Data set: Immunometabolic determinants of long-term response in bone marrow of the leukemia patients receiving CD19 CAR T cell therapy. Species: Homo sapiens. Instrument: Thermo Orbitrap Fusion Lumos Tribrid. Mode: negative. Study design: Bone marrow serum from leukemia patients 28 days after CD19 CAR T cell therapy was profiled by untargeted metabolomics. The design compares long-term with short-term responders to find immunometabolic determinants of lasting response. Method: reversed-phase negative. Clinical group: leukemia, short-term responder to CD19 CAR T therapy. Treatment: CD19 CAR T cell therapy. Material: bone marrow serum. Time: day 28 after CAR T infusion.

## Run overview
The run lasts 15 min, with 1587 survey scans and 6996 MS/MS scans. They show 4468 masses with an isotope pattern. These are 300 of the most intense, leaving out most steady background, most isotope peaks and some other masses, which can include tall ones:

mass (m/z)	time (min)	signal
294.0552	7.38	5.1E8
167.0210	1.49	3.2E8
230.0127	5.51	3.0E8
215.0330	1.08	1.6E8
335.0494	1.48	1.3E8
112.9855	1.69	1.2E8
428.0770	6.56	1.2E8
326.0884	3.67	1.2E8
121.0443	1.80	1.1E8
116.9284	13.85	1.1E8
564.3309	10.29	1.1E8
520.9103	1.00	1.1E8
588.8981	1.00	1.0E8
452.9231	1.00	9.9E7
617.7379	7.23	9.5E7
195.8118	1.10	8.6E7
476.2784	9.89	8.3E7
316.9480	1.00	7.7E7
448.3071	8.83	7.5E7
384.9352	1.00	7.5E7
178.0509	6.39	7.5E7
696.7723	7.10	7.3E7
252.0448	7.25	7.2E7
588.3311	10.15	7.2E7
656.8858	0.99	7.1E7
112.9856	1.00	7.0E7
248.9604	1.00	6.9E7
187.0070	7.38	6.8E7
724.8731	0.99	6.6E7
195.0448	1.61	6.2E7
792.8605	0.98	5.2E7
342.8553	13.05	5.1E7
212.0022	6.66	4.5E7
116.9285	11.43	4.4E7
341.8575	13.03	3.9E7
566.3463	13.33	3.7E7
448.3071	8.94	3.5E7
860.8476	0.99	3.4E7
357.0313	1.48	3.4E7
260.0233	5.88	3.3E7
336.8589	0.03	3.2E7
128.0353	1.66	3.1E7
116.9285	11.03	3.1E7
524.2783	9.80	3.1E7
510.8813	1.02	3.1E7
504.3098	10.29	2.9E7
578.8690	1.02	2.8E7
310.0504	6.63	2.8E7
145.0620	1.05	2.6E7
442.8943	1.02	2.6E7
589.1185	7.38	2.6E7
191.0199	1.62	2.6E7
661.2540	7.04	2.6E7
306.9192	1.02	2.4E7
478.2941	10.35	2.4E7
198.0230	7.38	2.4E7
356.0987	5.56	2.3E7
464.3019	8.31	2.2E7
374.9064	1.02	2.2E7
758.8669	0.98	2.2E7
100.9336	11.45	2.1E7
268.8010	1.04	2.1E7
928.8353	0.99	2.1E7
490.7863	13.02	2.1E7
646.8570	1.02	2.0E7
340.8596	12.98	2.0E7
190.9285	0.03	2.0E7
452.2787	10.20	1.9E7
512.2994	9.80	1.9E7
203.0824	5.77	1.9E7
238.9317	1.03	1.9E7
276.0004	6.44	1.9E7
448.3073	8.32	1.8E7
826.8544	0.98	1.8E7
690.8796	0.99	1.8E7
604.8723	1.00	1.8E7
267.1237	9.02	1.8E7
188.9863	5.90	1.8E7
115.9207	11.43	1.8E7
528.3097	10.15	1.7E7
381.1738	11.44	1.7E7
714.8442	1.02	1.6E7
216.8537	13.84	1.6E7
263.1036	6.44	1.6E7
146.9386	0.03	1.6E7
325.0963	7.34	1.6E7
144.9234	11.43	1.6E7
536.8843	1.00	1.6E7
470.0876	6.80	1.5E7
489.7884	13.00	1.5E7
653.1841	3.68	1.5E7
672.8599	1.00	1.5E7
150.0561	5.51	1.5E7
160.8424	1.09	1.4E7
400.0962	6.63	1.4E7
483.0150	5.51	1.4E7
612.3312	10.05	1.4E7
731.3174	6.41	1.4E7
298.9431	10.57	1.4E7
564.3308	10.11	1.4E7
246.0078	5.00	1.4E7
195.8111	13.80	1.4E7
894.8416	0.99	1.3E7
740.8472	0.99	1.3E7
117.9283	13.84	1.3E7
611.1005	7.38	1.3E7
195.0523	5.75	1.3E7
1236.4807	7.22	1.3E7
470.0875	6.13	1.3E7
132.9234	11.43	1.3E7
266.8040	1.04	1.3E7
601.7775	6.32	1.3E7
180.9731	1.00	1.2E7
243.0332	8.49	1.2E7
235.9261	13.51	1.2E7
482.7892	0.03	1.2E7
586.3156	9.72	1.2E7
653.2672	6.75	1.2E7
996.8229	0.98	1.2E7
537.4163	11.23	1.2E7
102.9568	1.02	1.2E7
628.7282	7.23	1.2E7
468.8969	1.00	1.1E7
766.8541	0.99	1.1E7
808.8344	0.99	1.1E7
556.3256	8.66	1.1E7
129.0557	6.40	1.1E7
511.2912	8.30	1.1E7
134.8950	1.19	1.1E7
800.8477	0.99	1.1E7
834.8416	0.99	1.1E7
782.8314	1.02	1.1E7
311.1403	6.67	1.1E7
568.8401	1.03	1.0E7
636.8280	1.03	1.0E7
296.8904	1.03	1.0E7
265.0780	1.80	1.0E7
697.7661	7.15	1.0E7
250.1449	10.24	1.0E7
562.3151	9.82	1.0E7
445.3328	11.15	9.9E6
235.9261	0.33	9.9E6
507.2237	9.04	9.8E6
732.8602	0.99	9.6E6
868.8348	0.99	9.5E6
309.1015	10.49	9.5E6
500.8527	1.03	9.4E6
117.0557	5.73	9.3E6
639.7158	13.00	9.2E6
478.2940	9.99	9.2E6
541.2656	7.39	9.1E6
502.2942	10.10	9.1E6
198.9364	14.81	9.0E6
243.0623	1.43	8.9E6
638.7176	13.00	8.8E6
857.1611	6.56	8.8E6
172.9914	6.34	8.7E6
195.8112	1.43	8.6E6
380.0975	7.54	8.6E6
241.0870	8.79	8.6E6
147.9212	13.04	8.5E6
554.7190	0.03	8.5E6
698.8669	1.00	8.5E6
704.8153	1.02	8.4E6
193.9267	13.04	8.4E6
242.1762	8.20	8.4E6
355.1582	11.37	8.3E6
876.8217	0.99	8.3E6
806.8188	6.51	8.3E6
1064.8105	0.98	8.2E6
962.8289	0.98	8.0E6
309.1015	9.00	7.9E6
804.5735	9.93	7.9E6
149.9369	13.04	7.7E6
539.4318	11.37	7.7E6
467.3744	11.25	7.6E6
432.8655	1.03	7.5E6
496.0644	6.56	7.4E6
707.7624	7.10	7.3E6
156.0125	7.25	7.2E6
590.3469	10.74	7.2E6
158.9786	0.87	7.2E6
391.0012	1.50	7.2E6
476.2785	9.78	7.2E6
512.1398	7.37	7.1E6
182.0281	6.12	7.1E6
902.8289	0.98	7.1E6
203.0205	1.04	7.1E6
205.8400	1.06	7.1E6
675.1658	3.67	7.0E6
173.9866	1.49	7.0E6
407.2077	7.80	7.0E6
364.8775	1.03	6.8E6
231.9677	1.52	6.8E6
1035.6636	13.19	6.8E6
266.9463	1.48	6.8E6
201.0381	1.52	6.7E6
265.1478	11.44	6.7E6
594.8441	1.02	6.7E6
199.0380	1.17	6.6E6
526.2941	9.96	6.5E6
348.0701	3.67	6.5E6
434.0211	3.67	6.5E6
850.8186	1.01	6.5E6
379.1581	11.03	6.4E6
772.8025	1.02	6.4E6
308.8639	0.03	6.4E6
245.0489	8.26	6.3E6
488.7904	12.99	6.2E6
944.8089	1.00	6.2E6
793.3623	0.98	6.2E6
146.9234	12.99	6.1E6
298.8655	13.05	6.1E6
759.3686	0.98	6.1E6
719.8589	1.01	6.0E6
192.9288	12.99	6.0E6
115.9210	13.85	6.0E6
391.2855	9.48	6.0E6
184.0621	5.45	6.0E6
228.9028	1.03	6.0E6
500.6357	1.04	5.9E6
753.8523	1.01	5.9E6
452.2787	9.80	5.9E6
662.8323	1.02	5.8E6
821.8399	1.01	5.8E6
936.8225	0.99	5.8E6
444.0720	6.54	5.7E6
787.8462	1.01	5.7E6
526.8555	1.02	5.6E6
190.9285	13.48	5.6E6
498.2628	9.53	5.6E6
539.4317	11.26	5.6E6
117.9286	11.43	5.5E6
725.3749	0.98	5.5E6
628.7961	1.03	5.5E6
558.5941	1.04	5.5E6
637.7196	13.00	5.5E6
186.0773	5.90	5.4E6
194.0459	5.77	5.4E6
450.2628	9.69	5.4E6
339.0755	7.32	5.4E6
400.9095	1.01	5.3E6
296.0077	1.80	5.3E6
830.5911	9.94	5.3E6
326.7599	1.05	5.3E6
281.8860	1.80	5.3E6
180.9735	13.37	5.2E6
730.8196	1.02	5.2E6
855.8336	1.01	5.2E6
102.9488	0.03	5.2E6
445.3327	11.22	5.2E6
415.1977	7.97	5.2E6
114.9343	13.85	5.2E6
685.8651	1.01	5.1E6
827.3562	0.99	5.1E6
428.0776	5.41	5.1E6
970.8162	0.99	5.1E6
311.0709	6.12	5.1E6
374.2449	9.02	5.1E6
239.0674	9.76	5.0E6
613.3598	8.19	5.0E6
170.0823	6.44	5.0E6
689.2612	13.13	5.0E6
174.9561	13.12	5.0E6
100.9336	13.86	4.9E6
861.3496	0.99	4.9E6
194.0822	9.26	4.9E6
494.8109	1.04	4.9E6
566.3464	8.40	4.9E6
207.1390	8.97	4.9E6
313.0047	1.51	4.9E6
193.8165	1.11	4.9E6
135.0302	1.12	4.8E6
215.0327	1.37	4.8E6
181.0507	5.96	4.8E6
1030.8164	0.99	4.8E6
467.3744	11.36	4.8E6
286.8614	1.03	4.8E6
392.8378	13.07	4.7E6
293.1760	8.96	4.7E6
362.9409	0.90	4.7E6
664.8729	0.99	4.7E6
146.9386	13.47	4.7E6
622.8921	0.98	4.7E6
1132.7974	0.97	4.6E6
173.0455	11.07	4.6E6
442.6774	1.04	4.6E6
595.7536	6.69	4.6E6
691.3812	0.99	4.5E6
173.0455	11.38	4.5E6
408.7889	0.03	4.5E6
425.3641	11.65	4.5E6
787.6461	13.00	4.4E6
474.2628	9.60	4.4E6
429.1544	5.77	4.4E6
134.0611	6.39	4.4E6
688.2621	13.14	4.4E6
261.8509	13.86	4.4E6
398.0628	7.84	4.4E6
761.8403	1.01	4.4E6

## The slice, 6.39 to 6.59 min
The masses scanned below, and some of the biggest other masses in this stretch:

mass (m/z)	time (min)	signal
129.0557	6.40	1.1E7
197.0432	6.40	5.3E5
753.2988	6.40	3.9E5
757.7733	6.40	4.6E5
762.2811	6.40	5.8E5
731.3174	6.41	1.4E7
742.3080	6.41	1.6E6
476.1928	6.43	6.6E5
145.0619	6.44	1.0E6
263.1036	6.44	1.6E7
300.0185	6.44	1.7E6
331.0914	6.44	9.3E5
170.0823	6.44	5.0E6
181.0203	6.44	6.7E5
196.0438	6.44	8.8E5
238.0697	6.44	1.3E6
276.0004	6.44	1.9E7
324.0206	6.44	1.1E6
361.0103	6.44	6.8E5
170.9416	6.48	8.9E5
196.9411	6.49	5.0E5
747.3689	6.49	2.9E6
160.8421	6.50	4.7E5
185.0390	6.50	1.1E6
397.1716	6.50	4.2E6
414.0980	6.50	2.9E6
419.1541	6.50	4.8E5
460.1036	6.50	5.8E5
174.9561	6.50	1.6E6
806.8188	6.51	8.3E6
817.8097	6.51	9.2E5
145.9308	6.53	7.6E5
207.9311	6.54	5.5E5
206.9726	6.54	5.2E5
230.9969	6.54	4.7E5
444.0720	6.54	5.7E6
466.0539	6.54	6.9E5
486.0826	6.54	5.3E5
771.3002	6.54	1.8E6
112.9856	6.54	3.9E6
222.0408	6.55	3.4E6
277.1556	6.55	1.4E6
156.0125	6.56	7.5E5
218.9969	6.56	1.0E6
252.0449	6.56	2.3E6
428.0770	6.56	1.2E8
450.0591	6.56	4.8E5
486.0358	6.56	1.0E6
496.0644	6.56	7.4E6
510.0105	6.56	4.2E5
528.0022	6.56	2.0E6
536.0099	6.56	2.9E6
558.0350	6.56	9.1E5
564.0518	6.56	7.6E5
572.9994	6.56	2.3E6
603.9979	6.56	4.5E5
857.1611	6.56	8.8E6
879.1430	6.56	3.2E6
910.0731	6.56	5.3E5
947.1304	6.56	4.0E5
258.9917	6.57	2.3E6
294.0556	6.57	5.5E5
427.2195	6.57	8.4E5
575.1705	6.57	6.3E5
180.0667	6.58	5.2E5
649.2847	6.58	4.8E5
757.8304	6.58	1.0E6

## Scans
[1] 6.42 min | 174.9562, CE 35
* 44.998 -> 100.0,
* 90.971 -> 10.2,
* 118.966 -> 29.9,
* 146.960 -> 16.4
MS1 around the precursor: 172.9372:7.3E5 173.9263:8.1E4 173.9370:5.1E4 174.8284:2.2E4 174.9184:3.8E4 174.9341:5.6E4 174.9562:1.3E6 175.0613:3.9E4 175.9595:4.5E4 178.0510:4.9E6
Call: Reads as inorganic or metal-containing ion. Confidence 0.80.

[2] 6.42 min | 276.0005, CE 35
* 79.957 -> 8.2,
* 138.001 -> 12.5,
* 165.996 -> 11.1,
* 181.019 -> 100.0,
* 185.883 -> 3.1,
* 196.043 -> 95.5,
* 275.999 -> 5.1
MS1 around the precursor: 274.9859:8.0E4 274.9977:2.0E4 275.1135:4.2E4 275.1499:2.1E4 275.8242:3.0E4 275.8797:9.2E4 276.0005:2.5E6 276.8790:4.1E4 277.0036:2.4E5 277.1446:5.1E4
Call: Likely formula C9H11NO5S2 ([M-H]-, ion C9H10NO5S2-). Confidence 1.00. Likely class: Organic sulfuric acids and derivatives.
Fragment ions:
- 138.001 C6H4NOS-
- 165.996 C7H4NO2S-
- 181.019 C8H7NO2S-•
- 196.043 C9H10NO2S- (loss of SO3)
- 275.999 precursor
Ranked candidates for C9H11NO5S2 [M-H]-:
- 3-(methylthio)acetaminophen sulfate, CSc1cc(NC(C)=O)ccc1OS(=O)(=O)O 0.53
- something else 0.47

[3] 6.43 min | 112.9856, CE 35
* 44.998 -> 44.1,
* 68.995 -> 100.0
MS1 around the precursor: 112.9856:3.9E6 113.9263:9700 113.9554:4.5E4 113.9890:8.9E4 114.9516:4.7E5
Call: Likely Trifluoroacetic acid, O=C(O)C(F)(F)F (C2HF3O2, [M-H]-). Confidence 0.81. Likely class: Carboxylic acids and derivatives.
Fragment ions:
- 68.995 CF3- (loss of CO2)
Ranked candidates for C2HF3O2 [M-H]-:
- Trifluoroacetic acid, O=C(O)C(F)(F)F 0.81
- something else 0.19

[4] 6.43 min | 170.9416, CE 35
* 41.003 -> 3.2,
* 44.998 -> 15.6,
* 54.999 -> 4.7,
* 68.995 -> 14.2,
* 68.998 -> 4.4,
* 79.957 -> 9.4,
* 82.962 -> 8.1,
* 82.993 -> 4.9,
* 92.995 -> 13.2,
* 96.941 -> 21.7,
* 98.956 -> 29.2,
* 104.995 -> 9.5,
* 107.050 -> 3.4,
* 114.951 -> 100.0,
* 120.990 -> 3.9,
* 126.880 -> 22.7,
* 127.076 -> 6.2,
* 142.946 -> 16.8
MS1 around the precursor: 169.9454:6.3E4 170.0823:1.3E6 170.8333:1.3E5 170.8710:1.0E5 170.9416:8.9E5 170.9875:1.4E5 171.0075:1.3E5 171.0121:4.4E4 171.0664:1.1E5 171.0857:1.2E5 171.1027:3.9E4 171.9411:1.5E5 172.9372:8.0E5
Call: Reads as inorganic or metal-containing ion. Confidence 0.80.

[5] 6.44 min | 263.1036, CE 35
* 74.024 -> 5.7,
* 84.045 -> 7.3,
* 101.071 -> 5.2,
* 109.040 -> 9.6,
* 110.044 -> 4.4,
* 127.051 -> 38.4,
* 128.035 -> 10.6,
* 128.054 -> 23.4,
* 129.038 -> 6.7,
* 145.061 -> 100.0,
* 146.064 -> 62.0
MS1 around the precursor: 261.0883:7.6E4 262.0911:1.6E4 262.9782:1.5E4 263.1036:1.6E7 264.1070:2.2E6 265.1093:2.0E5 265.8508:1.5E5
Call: Best structure, with high confidence: Phenylacetylglutamine, NC(=O)CCC(NC(=O)Cc1ccccc1)C(=O)O (C13H16N2O4, [M-H]-). Confidence 0.98.
Fragment ions:
- 74.024 C2H4NO2- glycinate
- 84.045 C4H6NO-
- 101.071 C4H9N2O-
- 109.040 C5H5N2O-
- 127.051 C5H7N2O2-
- 128.035 C5H6NO3- from *C(CCC(N)=O)C(=O)O
- 145.061 C5H9N2O3- from *NC(CCC(N)=O)C(=O)O
Ranked candidates for C13H16N2O4 [M-H]-:
- Phenylacetylglutamine, NC(=O)CCC(NC(=O)Cc1ccccc1)C(=O)O 0.98
- something else 0.02

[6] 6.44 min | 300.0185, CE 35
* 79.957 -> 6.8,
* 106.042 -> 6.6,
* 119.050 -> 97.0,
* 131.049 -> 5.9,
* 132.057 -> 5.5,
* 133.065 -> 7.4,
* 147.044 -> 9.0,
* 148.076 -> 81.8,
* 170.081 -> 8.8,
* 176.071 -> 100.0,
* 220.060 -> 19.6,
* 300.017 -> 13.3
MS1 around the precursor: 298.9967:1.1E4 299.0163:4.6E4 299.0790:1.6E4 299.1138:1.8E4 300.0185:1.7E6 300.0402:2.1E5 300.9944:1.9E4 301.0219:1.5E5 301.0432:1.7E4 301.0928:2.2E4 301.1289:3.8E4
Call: Likely formula C11H11NO7S ([M-H]-, ion C11H10NO7S-). Confidence 0.96.
Fragment ions:
- 119.050 C8H7O-
- 131.049 C9H7O-
- 133.065 C9H9O-
- 147.044 C9H7O2-
- 148.076 C9H10NO-
- 176.071 C10H10NO2-
- 220.060 C11H10NO4- (loss of SO3)
- 300.017 precursor
Ranked candidates for C11H11NO7S [M-H]-:
- 2-[[(E)-3-(3-sulfooxyphenyl)prop-2-enoyl]amino]acetic acid, O=C(O)CNC(=O)C=Cc1cccc(OS(=O)(=O)O)c1 0.20
- C=C(C(=O)NCC(=O)O)c1ccc(OS(=O)(=O)O)cc1 (in silico) 0.03
- something else 0.77

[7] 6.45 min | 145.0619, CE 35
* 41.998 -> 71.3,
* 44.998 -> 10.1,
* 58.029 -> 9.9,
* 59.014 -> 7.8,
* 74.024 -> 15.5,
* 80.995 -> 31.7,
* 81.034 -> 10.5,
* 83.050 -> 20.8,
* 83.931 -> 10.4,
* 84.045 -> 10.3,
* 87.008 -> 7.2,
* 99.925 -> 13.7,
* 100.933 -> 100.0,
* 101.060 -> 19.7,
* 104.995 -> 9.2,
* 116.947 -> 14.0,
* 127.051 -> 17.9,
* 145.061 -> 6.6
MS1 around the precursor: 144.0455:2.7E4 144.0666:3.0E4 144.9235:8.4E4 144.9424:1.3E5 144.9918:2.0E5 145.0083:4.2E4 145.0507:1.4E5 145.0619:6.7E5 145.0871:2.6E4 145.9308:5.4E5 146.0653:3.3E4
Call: Likely formula C5H10N2O3 ([M-H]-, ion C5H9N2O3-). The spectrum may be mixed.

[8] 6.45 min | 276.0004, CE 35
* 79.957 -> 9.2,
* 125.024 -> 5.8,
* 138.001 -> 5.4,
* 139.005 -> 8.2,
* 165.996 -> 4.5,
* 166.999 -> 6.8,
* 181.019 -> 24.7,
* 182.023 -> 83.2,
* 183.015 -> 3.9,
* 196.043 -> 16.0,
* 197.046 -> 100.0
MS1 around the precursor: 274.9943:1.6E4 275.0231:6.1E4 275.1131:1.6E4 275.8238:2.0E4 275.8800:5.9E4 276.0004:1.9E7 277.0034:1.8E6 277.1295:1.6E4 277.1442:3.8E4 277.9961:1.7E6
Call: Ion formula C9H10NO5S2-; adduct and structure open. A better scan would help confirm this.

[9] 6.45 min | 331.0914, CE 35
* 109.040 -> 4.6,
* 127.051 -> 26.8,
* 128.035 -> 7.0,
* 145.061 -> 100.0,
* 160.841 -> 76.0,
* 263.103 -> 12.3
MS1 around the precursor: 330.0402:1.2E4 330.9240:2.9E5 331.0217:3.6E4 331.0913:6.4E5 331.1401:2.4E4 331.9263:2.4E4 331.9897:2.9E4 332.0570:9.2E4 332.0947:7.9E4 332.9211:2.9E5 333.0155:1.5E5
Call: Elutes with scan 5, and the two masses fit one molecule, C13H16N2O4, as [M-H]- there and [M-H+HCOONa]- here. Likely Phenylacetylglutamine, NC(=O)CCC(NC(=O)Cc1ccccc1)C(=O)O (C13H16N2O4, [M-H+HCOONa]-). Confidence 0.86. Likely class: Carboxylic acids and derivatives. This ion alone may not settle the call.
Fragment ions:
- 109.040 C5H5N2O-
- 127.051 C5H7N2O2-
- 128.035 C5H6NO3- from *C(CCC(N)=O)C(=O)O
- 145.061 C5H9N2O3- from *NC(CCC(N)=O)C(=O)O
- 263.103 C13H15N2O4- (loss of CHNaO2)

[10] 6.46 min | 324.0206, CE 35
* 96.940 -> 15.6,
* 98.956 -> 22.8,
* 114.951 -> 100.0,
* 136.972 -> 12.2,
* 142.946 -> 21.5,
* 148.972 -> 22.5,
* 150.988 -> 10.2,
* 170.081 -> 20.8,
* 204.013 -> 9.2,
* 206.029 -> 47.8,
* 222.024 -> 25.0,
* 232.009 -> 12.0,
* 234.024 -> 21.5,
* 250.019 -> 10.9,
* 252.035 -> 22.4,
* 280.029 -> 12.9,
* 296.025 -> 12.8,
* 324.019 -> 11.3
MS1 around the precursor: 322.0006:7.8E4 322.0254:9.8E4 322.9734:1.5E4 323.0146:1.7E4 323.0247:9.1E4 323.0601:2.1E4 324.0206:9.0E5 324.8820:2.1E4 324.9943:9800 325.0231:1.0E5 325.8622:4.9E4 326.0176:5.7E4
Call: Precursor loses CO to 296.025, CO2 to 280.029, C2H2O3 to 250.019.

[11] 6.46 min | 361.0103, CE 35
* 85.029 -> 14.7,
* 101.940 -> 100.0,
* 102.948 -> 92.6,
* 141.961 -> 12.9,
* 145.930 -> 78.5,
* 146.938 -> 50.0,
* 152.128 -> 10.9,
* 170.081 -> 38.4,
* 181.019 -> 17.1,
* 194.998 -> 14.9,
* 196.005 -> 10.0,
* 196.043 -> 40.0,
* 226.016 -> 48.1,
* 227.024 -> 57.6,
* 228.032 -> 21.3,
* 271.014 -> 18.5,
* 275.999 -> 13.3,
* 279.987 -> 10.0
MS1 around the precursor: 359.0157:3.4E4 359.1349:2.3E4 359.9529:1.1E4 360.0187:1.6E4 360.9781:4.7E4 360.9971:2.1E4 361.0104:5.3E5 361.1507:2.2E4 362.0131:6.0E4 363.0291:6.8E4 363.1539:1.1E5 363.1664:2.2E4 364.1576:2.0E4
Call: Not annotated.

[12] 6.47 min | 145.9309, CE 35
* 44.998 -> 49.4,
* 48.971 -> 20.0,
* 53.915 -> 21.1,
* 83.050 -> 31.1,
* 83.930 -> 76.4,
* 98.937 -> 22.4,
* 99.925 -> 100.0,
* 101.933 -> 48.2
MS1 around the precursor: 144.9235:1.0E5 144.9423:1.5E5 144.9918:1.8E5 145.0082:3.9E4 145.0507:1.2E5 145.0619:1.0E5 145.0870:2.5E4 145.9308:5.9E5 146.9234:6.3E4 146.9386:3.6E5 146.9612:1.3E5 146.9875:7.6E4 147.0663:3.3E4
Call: Reads as inorganic or metal-containing ion. Confidence 0.80.

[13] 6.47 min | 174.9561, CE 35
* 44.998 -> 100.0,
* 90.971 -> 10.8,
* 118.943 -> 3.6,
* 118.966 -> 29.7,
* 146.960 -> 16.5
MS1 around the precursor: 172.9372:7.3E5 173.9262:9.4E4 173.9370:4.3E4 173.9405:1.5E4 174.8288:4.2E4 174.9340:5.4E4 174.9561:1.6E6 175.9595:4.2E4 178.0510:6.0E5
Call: Reads as inorganic or metal-containing ion. Confidence 0.80.

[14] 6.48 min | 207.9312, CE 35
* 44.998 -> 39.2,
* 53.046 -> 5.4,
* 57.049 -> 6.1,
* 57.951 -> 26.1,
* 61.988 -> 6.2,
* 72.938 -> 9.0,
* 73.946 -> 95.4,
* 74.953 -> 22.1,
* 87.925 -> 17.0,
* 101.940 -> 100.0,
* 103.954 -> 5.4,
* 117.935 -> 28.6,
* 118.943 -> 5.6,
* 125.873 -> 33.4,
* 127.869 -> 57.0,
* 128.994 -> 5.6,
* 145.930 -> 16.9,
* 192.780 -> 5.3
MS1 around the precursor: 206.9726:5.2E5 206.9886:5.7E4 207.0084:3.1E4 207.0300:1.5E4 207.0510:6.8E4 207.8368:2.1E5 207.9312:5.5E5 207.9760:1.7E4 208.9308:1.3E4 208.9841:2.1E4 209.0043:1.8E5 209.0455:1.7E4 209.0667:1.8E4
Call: Reads as inorganic or metal-containing ion. Confidence 0.80.

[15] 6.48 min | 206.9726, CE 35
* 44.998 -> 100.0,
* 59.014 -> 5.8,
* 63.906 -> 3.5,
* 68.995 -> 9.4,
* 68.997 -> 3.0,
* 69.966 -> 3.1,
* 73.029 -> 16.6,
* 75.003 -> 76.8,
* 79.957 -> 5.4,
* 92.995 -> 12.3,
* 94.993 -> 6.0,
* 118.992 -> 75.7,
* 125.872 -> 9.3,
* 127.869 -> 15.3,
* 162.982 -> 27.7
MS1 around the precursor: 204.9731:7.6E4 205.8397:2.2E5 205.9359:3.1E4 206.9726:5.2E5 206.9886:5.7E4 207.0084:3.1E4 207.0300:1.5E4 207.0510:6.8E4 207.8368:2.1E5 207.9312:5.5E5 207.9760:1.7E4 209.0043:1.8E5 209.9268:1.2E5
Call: Precursor loses CO2 to 162.982.

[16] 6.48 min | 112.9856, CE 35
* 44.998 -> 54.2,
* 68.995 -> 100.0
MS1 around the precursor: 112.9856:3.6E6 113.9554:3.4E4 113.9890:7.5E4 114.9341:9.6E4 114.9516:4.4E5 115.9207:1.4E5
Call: Likely Trifluoroacetic acid, O=C(O)C(F)(F)F (C2HF3O2, [M-H]-). Confidence 0.81. Likely class: Carboxylic acids and derivatives.
Fragment ions:
- 68.995 CF3- (loss of CO2)
Ranked candidates for C2HF3O2 [M-H]-:
- Trifluoroacetic acid, O=C(O)C(F)(F)F 0.81
- something else 0.19

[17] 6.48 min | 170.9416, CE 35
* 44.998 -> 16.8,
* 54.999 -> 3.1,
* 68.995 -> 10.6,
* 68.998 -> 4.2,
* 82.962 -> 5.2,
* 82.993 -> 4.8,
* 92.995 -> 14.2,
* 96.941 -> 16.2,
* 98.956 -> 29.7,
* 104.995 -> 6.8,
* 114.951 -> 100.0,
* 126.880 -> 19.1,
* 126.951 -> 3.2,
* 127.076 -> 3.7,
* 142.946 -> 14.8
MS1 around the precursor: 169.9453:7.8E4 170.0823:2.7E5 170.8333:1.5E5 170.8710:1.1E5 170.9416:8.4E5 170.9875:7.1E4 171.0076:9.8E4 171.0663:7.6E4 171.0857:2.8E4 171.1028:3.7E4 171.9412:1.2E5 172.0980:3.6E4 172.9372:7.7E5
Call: Reads as inorganic or metal-containing ion. Confidence 0.80.

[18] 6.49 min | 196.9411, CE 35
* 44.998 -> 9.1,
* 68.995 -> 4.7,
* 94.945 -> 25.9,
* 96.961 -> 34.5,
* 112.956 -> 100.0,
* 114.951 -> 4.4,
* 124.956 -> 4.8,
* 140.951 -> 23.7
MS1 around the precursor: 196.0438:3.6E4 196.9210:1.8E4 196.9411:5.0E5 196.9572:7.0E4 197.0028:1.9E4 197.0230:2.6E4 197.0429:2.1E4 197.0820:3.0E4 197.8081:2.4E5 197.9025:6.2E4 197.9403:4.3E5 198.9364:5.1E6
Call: Reads as inorganic or metal-containing ion. Confidence 0.80.

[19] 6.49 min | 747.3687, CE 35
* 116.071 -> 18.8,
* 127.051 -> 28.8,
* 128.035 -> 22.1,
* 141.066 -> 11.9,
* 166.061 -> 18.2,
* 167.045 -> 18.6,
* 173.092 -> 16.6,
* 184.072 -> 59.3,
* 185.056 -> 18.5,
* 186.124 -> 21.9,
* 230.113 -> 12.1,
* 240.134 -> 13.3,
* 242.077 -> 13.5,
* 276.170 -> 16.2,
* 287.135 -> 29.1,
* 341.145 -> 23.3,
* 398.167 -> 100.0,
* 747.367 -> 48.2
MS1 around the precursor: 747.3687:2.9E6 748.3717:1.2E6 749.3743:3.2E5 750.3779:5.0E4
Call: Likely formula C34H52N8O11 ([M-H]-, ion C34H51N8O11-). Confidence 0.93. Likely class: Polypeptides.
Fragment ions:
- 116.071 C5H10NO2-
- 127.051 C5H7N2O2-
- 128.035 C5H6NO3-
- 141.066 C6H9N2O2-
- 166.061 C7H8N3O2-
- 167.045 C7H7N2O3-
- 173.092 C7H13N2O3-
- 184.072 C7H10N3O3-
- 185.056 C7H9N2O4-
- 186.124 C8H16N3O2-
- 230.113 C9H16N3O4-
- 240.134 C11H18N3O3-
- 276.170 C15H22N3O2-
- 287.135 C11H19N4O5-
- 398.167 C16H24N5O7-
- 747.367 precursor

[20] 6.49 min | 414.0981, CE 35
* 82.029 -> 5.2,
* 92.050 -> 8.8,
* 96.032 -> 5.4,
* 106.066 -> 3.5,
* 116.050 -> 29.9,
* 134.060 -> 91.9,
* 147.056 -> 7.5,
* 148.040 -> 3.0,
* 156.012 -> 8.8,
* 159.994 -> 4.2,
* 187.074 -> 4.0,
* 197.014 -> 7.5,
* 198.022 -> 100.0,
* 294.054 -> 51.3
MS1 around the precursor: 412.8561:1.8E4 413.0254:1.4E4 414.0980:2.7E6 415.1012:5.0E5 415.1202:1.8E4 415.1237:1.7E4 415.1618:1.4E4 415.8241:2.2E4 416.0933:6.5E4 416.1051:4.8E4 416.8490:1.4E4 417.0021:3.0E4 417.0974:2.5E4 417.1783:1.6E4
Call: [M-H]- of C16H21N3O8S; a weak lead is Cc1cc(NS(=O)(=O)c2ccc(NC3OC(CO)C(O)C(O)C3O)cc2)no1 or something close to it. Confidence 0.51. Likely class: Benzene and substituted derivatives.
Fragment ions:
- 82.029 C4H4NO-
- 92.050 C6H6N-
- 116.050 C8H6N-
- 134.060 C8H8NO-
- 147.056 C8H7N2O-
- 156.012 C6H6NO2S-
- 198.022 C8H8NO3S-
- 294.054 C12H12N3O4S-
Ranked candidates for C16H21N3O8S [M-H]-:
- Cc1cc(NS(=O)(=O)c2ccc(NC3OC(CO)C(O)C(O)C3O)cc2)no1 0.31
- something else 0.69

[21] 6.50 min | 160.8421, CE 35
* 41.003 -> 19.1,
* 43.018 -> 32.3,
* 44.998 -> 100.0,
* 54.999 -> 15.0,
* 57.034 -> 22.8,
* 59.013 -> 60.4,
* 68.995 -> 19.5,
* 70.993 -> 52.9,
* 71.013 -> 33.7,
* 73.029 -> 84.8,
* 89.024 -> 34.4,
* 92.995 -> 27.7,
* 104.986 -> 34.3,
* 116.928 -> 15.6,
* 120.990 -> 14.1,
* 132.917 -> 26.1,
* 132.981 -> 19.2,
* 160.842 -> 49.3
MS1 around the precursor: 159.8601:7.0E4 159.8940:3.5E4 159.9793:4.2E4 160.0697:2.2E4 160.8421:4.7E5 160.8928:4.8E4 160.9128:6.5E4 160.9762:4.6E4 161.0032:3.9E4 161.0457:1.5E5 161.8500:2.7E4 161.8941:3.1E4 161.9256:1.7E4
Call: Unassigned.

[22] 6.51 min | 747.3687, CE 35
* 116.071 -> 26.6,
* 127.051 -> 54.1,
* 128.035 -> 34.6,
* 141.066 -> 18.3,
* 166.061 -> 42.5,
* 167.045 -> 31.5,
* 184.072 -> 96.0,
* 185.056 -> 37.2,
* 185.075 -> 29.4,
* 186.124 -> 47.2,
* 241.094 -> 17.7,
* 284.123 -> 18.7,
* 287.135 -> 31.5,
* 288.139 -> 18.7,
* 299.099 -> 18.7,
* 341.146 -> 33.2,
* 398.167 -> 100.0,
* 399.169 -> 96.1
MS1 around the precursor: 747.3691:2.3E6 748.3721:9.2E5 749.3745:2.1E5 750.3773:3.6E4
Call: Likely formula C34H52N8O11 ([M-H]-, ion C34H51N8O11-). Confidence 0.89.
Fragment ions:
- 116.071 C5H10NO2-
- 127.051 C5H7N2O2-
- 128.035 C5H6NO3-
- 141.066 C6H9N2O2-
- 166.061 C7H8N3O2-
- 167.045 C7H7N2O3-
- 184.072 C7H10N3O3-
- 185.056 C7H9N2O4-
- 186.124 C8H16N3O2-
- 284.123 C12H18N3O5-
- 287.135 C11H19N4O5-
- 399.169 C25H23N2O3-

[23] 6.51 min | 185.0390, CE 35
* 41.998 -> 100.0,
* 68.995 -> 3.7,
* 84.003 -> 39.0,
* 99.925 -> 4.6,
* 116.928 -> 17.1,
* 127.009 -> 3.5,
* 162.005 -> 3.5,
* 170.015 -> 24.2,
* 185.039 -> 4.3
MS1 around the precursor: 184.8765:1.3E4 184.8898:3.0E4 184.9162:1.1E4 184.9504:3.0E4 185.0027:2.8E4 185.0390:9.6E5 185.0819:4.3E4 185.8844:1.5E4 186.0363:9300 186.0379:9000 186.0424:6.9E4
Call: Likely formula C7H10N2O2S ([M-H]-, ion C7H9N2O2S-). Confidence 0.93.
Fragment ions:
- 41.998 CNO-
- 170.015 C6H6N2O2S-•
- 185.039 precursor

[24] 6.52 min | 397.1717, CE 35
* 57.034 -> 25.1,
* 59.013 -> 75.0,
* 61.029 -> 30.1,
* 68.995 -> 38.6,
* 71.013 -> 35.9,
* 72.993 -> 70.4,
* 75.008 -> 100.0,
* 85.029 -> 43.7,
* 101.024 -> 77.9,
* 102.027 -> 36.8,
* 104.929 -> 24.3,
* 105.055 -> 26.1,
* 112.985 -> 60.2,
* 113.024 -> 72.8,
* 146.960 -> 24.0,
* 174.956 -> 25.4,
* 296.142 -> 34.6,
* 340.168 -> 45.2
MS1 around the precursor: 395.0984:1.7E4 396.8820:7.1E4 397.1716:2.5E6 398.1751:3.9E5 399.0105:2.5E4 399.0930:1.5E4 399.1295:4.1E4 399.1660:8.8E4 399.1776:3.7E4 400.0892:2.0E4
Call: Tentative composition C16H29O11-. Confidence 0.80.
Fragment ions:
- 57.034 C3H5O-
- 59.013 C2H3O2-
- 61.029 C2H5O2-
- 71.013 C3H3O2-
- 72.993 C2HO3-
- 75.008 C2H3O3-
- 85.029 C4H5O2-
- 101.024 C4H5O3-
- 105.055 C4H9O3-
- 113.024 C5H5O3-

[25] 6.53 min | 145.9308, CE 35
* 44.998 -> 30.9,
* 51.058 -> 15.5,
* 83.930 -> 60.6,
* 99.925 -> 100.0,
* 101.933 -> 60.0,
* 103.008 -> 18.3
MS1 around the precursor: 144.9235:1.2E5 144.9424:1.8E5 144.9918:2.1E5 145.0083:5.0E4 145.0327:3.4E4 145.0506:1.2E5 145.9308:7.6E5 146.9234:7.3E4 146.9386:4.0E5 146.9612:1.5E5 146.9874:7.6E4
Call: Reads as inorganic or metal-containing ion. Confidence 0.80.

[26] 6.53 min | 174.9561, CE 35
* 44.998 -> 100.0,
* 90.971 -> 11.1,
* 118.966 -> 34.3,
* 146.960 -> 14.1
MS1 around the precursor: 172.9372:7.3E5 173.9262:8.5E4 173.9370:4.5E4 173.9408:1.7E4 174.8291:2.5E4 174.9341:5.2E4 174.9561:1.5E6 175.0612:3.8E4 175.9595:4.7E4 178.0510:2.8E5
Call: Reads as inorganic or metal-containing ion. Confidence 0.80.

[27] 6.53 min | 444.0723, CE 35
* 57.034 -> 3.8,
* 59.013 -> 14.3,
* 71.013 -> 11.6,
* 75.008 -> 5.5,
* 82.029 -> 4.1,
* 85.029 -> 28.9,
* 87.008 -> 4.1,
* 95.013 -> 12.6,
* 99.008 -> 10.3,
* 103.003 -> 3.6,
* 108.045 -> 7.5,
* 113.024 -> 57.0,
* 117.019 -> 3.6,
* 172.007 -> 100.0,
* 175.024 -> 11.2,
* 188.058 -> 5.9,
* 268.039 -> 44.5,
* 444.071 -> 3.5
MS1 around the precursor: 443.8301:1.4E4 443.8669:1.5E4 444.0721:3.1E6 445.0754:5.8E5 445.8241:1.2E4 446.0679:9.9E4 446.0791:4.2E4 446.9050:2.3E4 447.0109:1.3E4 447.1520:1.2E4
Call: Likely formula C16H19N3O10S ([M-H]-, ion C16H18N3O10S-). Confidence 0.92.
Fragment ions:
- 59.013 C2H3O2-
- 71.013 C3H3O2-
- 75.008 C2H3O3-
- 82.029 C4H4NO-
- 85.029 C4H5O2-
- 87.008 C3H3O3-
- 95.013 C5H3O2-
- 99.008 C4H3O3-
- 108.045 C6H6NO-
- 113.024 C5H5O3-
- 172.007 C6H6NO3S-
- 175.024 C6H7O6-
- 268.039 C10H10N3O4S-
- 444.071 precursor

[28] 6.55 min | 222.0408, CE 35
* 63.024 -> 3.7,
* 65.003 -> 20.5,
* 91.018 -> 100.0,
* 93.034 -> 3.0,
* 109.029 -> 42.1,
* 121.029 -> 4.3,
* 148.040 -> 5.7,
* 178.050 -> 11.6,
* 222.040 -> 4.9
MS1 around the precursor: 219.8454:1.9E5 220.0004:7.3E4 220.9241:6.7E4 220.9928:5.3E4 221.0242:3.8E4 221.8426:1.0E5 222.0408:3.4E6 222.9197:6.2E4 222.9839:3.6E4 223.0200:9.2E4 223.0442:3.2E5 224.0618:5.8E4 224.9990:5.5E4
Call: [M-H]- of C10H9NO5; a weak lead is O=C(O)CNC(=O)c1ccc2c(c1)OCO2 or something close to it. Confidence 0.51. Likely class: Carboxylic acids and derivatives.
Fragment ions:
- 65.003 C4HO-
- 109.029 C6H5O2-
- 121.029 C7H5O2-
- 148.040 C8H6NO2- (loss of C2H2O3)
- 178.050 C9H8NO3- (loss of CO2)
- 222.040 precursor
Ranked candidates for C10H9NO5 [M-H]-:
- O=C(O)CNC(=O)c1ccc2c(c1)OCO2 0.34
- something else 0.66

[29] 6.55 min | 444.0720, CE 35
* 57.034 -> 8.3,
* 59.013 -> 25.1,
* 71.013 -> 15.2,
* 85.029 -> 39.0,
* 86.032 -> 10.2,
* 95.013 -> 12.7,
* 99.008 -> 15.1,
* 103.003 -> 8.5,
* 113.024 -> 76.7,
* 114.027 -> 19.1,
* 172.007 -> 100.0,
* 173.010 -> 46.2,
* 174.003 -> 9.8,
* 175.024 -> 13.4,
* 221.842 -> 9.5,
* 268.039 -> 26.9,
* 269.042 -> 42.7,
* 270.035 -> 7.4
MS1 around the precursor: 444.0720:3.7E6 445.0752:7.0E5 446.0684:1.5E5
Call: Likely formula C16H19N3O10S ([M-H]-, ion C16H18N3O10S-). Confidence 0.91.
Fragment ions:
- 57.034 C3H5O-
- 59.013 C2H3O2-
- 71.013 C3H3O2-
- 85.029 C4H5O2-
- 95.013 C5H3O2-
- 99.008 C4H3O3-
- 103.003 C3H3O4-
- 113.024 C5H5O3-
- 172.007 C6H6NO3S-
- 174.003 C5H4NO6-
- 175.024 C6H7O6-
- 268.039 C10H10N3O4S-
- 270.035 C9H8N3O7-

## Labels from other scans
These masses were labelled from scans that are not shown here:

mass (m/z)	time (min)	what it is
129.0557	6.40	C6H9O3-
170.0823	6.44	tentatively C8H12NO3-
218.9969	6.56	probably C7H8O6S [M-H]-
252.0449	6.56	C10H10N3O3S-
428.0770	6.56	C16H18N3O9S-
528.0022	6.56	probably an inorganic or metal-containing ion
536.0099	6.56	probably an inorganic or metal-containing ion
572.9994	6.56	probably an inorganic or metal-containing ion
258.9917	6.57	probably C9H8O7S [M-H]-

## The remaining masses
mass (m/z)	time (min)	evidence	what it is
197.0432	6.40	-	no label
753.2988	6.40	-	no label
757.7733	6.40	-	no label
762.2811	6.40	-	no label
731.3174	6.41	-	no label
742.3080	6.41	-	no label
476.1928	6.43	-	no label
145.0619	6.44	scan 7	probably C5H10N2O3 [M-H]- (the spectrum may be mixed)
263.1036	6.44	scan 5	Phenylacetylglutamine, C13H16N2O4 [M-H]-
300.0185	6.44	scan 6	probably C11H11NO7S [M-H]-
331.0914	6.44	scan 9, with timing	probably [M-H+HCOONa]- of the molecule that gives 263.1036 (Phenylacetylglutamine)
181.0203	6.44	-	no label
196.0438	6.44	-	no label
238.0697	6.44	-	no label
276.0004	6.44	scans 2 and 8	probably C9H11NO5S2 [M-H]-
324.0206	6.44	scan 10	no label
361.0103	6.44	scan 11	no label
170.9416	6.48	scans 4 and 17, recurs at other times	probably an inorganic or metal-containing ion (perhaps background, or a peak's tail)
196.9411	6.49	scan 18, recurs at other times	probably an inorganic or metal-containing ion (perhaps background, or a peak's tail)
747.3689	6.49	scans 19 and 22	probably C34H52N8O11 [M-H]-
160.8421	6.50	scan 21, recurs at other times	no label (perhaps background, or a peak's tail)
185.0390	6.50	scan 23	probably C7H10N2O2S [M-H]-
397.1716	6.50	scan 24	tentatively C16H29O11-
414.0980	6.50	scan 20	tentatively Cc1cc(NS(=O)(=O)c2ccc(NC3OC(CO)C(O)C(O)C3O)cc2)no1 or an isomer, C16H21N3O8S [M-H]-
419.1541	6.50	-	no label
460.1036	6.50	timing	probably [M+HCOO]- of the molecule that gives 414.0980 (C16H21N3O8S)
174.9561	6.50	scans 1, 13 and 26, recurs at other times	probably an inorganic or metal-containing ion (perhaps background, or a peak's tail)
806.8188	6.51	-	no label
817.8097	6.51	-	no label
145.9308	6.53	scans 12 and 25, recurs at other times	probably an inorganic or metal-containing ion (perhaps background, or a peak's tail)
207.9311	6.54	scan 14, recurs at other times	probably an inorganic or metal-containing ion (perhaps background, or a peak's tail)
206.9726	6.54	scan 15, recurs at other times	no label (perhaps background, or a peak's tail)
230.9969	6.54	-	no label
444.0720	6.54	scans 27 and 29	probably C16H19N3O10S [M-H]-
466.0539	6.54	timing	probably [M+Na-2H]- of the molecule that gives 444.0720 (C16H19N3O10S)
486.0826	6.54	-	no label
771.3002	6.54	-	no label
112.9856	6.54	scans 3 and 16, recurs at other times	likely Trifluoroacetic acid, C2HF3O2 [M-H]-, usually a lab contaminant (perhaps background, or a peak's tail)
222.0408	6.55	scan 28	tentatively O=C(O)CNC(=O)c1ccc2c(c1)OCO2 or an isomer, C10H9NO5 [M-H]-
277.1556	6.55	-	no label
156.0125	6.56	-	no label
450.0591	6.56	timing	probably [M+Na-2H]- of the molecule that gives 428.0770 (C16H19N3O9S)
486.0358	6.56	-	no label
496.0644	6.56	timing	probably [M-H+HCOONa]- of the molecule that gives 428.0770 (C16H19N3O9S)
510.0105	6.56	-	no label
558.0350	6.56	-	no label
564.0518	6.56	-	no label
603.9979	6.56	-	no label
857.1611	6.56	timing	probably [2M-H]- of the molecule that gives 428.0770 (C16H19N3O9S)
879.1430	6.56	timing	probably [2M+Na-2H]- of the molecule that gives 428.0770 (C16H19N3O9S)
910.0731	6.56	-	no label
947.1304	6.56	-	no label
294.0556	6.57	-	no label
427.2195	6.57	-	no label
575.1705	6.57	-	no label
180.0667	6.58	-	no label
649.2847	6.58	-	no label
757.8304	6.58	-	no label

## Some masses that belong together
- At 6.44 min, 2 masses probably come from one molecule, Phenylacetylglutamine (C13H16N2O4): 263.1036 [M-H]- and 331.0914 [M-H+HCOONa]-.
- At 6.50 min, 2 masses probably come from one molecule, tentatively Cc1cc(NS(=O)(=O)c2ccc(NC3OC(CO)C(O)C(O)C3O)cc2)no1 or an isomer (C16H21N3O8S): 414.0980 [M-H]- and 460.1036 [M+HCOO]-.
- At 6.54 min, 2 masses probably come from one molecule, C16H19N3O10S: 444.0720 [M-H]- and 466.0539 [M+Na-2H]-.
- At 6.56 min, 5 masses probably come from one molecule, C16H19N3O9S: 428.0770 [M-H]-, 450.0591 [M+Na-2H]-, 496.0644 [M-H+HCOONa]-, 857.1611 [2M-H]- and 879.1430 [2M+Na-2H]-.